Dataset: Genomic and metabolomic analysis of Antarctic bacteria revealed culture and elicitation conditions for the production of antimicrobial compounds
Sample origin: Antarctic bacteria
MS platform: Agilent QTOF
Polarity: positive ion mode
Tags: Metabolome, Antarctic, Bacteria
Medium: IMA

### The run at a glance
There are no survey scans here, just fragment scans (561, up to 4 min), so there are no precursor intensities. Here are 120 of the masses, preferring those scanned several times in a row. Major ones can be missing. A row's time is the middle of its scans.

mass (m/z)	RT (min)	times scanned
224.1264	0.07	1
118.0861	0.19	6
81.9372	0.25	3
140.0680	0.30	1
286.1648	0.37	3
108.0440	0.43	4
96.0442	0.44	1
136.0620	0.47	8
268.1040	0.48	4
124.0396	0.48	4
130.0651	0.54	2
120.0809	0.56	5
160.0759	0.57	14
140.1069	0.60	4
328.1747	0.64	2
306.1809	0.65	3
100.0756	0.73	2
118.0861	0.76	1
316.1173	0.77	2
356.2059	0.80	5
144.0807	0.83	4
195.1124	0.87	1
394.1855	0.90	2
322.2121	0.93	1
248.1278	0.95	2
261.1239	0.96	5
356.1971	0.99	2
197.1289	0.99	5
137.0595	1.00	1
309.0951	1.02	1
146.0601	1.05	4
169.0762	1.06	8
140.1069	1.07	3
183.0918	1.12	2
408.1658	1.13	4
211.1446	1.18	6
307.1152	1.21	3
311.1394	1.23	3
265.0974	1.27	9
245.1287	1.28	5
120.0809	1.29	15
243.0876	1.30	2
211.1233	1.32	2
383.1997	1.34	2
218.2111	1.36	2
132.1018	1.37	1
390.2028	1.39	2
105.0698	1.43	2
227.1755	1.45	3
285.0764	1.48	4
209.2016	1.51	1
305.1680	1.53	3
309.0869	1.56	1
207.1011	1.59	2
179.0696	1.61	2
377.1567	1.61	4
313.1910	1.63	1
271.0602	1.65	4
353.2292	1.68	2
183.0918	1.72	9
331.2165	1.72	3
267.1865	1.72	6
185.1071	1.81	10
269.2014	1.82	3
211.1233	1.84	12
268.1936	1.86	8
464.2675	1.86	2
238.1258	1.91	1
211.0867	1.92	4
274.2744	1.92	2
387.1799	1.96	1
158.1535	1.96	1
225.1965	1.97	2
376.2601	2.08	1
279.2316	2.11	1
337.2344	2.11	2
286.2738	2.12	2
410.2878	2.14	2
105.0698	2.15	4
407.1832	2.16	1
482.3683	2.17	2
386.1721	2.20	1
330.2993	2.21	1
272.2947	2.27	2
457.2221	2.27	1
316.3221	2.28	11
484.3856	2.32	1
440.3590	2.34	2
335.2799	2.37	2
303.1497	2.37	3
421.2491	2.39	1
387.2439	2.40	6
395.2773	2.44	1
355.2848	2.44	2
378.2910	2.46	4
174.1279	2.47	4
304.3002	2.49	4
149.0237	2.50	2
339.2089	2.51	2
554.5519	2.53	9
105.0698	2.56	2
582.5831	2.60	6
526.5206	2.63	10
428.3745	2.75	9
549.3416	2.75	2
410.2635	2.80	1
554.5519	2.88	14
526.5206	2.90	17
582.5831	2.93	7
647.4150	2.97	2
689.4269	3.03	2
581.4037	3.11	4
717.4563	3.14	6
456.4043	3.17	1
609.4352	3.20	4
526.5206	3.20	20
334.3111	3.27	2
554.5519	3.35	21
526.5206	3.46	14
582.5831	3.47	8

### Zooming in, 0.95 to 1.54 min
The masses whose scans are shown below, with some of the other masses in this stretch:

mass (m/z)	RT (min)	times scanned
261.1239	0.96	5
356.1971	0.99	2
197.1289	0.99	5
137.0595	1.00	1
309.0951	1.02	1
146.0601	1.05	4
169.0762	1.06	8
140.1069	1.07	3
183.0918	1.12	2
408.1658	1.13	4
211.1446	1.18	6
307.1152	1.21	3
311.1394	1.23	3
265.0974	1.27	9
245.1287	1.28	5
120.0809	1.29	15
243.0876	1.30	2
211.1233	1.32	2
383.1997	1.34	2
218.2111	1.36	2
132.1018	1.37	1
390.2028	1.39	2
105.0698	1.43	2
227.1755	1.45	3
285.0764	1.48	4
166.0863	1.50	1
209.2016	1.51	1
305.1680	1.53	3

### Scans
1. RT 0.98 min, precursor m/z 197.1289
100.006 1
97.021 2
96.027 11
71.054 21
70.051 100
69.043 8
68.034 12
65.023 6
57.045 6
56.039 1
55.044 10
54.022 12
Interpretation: Best ion formula, uncertain: C10H17N2O2+. This scan alone may not settle the call. Much of the strong signal is not assigned to this ion.

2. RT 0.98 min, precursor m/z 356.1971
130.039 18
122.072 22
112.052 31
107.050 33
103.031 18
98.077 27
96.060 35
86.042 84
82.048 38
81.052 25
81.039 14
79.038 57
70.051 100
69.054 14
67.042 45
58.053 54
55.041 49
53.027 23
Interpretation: Small ions: 79.038 C2H7O3+. Formula: undetermined. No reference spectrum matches.

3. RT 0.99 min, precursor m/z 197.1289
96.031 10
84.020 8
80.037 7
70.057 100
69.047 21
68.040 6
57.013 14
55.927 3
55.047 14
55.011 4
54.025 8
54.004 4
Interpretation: Best ion formula, uncertain: C10H17N2O2+. This scan alone may not settle the call. Much of the strong signal is not assigned to this ion.

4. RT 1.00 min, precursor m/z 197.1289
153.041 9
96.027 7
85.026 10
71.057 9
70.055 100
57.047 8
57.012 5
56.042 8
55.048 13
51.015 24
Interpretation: Best ion formula, uncertain: C10H17N2O2+. This scan alone may not settle the call. Much of the strong signal is not assigned to this ion.

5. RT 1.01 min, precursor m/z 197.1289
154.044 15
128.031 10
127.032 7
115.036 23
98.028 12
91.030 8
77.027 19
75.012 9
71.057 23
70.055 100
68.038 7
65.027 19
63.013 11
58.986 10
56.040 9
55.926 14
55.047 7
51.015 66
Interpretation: Best ion formula, uncertain: C10H17N2O2+. This scan alone may not settle the call. Much of the strong signal is not assigned to this ion.

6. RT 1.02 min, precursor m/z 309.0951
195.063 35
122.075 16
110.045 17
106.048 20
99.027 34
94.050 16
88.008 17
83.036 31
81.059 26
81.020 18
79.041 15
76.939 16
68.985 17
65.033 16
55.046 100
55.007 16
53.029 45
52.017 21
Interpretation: Small ions: 106.048 C3H8NO3+, 52.017 C3H2N+. Formula: undetermined. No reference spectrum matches.

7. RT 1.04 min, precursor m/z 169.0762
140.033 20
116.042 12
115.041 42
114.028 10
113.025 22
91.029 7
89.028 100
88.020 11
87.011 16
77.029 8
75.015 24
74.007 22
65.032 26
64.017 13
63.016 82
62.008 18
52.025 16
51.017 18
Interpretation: Ion formula C11H9N2+; adduct and structure open. This scan alone may not settle the call. Much of the strong signal is not assigned to this ion.

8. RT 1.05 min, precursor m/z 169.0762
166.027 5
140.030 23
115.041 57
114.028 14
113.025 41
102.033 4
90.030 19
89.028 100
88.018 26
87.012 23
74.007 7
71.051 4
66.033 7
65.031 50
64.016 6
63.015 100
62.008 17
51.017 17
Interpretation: Ion formula C11H9N2+; adduct and structure open. This scan alone may not settle the call. Much of the strong signal is not assigned to this ion.

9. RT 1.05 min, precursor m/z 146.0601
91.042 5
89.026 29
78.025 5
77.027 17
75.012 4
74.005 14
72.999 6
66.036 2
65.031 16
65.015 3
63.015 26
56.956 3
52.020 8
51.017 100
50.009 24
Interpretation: Ion formula C9H8NO+; adduct and structure open. Much of the strong signal is not assigned to this ion.

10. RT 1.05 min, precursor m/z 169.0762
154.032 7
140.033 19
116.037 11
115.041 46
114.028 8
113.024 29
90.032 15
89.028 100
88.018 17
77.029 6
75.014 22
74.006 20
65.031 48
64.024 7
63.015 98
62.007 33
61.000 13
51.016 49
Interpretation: Ion formula C11H9N2+; adduct and structure open. This scan alone may not settle the call. Much of the strong signal is not assigned to this ion.

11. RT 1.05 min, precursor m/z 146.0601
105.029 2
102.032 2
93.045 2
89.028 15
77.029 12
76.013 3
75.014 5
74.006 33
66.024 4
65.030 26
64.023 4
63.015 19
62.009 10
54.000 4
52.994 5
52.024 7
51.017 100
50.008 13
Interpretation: Ion formula C9H8NO+; adduct and structure open. Much of the strong signal is not assigned to this ion.

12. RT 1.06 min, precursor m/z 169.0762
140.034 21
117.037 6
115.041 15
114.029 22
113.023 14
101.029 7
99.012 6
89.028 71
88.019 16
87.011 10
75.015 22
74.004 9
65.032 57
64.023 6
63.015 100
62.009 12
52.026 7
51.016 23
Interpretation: Ion formula C11H9N2+; adduct and structure open. This scan alone may not settle the call. Much of the strong signal is not assigned to this ion.

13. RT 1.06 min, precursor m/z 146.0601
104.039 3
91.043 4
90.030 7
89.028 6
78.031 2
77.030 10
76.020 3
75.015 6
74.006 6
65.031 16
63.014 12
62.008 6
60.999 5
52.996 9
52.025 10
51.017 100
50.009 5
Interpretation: Ion formula C9H8NO+; adduct and structure open. Much of the strong signal is not assigned to this ion.

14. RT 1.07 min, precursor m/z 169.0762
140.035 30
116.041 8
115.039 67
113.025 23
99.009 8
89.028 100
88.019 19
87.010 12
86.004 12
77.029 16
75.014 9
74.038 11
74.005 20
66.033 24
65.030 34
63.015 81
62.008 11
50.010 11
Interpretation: Ion formula C11H9N2+; adduct and structure open. This scan alone may not settle the call. Much of the strong signal is not assigned to this ion.

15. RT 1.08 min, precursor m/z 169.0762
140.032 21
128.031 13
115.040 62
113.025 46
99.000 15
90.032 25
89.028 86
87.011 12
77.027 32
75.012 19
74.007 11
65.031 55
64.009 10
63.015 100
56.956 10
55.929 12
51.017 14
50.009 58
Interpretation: Ion formula C11H9N2+; adduct and structure open. This scan alone may not settle the call. Much of the strong signal is not assigned to this ion.

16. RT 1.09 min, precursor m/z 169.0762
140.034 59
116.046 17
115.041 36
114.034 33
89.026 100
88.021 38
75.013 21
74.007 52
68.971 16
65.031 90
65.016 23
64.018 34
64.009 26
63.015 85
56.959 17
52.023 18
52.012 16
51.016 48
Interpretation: Ion formula C11H9N2+; adduct and structure open. This scan alone may not settle the call. Much of the strong signal is not assigned to this ion.

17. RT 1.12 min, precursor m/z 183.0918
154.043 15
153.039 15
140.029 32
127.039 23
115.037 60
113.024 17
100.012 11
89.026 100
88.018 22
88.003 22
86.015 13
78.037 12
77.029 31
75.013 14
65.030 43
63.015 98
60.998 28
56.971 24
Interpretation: Best ion formula, uncertain: C12H11N2+. This scan alone may not settle the call. Much of the strong signal is not assigned to this ion.

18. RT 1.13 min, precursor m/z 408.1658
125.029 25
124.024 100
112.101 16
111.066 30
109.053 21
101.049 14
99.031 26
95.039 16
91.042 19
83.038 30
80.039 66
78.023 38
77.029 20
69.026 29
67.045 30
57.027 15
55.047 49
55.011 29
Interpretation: Formula: undetermined. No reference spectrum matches.

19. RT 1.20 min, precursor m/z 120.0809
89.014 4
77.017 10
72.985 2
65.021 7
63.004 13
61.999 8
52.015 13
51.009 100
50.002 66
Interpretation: Ion formula C8H10N+; adduct and structure open. (p = 0.99).
Annotated peaks:
  50.002 C3N+ (C5H10 lost)

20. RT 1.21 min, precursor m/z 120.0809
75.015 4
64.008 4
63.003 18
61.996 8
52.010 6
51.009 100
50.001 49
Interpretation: Ion formula C8H10N+; adduct and structure open. (p = 0.99).
Annotated peaks:
  50.001 C3N+ (C5H10 lost)

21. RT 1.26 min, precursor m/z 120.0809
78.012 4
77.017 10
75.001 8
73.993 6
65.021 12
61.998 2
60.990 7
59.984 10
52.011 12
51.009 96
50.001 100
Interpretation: Ion formula C8H10N+; adduct and structure open. (p = 0.99).
Annotated peaks:
  50.001 C3N+ (C5H10 lost)

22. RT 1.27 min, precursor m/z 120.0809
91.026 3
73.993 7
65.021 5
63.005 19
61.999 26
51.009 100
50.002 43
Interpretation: Ion formula C8H10N+; adduct and structure open. (p = 0.99).
Annotated peaks:
  50.002 C3N+ (C5H10 lost)

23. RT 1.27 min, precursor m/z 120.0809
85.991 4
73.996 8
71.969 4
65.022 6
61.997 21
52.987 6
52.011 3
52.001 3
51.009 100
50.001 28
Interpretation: Ion formula C8H10N+; adduct and structure open. (p = 0.99).
Annotated peaks:
  50.001 C3N+ (C5H10 lost)

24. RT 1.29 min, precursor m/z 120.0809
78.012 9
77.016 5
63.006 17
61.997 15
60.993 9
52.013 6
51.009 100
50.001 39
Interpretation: Ion formula C8H10N+; adduct and structure open. (p = 0.99).
Annotated peaks:
  50.001 C3N+ (C5H10 lost)

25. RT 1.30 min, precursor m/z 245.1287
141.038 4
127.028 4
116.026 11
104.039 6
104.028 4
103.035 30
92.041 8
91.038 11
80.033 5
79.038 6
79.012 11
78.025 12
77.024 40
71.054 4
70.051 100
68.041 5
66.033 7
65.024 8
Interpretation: Likely formula C14H16N2O2 ([M+H]+, ion C14H17N2O2+). This scan alone may not settle the call. (p = 0.77).
Annotated peaks:
  66.033 C4H4N+

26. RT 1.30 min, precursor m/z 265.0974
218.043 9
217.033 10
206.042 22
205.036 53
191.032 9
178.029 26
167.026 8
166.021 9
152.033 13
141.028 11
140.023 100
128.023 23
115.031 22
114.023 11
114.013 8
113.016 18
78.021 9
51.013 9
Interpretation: Best ion formula, uncertain: C16H13N2O2+. This scan alone may not settle the call. Much of the strong signal is not assigned to this ion.

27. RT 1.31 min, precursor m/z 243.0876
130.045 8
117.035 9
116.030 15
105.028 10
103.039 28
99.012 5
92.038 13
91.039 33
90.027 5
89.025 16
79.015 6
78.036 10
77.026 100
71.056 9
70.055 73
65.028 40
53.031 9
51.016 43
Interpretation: Ion formula C12H11N4O2+; adduct and structure open. This scan alone may not settle the call. Much of the strong signal is not assigned to this ion.

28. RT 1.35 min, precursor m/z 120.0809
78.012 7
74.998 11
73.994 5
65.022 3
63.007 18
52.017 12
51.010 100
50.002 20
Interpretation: Ion formula C8H10N+; adduct and structure open. (p = 0.99).
Annotated peaks:
  52.017 C3H2N+ (C5H8 lost)
  50.002 C3N+ (C5H10 lost)

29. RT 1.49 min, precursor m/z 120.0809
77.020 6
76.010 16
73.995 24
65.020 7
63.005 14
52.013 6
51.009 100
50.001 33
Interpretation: Ion formula C8H10N+; adduct and structure open. (p = 0.99).
Annotated peaks:
  50.001 C3N+ (C5H10 lost)

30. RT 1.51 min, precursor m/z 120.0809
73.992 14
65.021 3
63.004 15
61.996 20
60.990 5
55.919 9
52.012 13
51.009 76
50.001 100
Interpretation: Ion formula C8H10N+; adduct and structure open. (p = 0.99).
Annotated peaks:
  50.001 C3N+ (C5H10 lost)

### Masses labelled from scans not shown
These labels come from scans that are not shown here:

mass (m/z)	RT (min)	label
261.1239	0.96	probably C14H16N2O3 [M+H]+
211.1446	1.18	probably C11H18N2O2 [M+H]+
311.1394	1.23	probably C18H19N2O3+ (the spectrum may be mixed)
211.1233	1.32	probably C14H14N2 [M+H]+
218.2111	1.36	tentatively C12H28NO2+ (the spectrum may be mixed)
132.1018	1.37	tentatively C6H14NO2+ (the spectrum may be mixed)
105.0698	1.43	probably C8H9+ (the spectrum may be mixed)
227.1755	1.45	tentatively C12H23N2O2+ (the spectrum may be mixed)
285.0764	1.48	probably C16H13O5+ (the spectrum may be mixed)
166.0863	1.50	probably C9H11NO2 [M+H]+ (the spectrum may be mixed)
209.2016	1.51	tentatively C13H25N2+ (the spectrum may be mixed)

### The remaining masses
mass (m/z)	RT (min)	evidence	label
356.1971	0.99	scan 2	unlabelled
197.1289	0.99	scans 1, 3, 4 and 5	tentatively C10H17N2O2+ (the spectrum may be mixed)
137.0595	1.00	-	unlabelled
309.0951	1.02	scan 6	unlabelled
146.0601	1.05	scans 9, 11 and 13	probably C9H8NO+ (the spectrum may be mixed)
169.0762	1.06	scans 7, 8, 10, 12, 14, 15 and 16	probably C11H9N2+ (the spectrum may be mixed)
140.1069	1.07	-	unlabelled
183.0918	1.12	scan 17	tentatively C12H11N2+ (the spectrum may be mixed)
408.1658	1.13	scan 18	unlabelled
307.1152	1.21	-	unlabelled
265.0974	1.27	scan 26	tentatively C16H13N2O2+ (the spectrum may be mixed)
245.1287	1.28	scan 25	probably C14H16N2O2 [M+H]+
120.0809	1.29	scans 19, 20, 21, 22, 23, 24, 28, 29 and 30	C8H10N+
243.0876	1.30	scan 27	probably C12H11N4O2+ (the spectrum may be mixed)
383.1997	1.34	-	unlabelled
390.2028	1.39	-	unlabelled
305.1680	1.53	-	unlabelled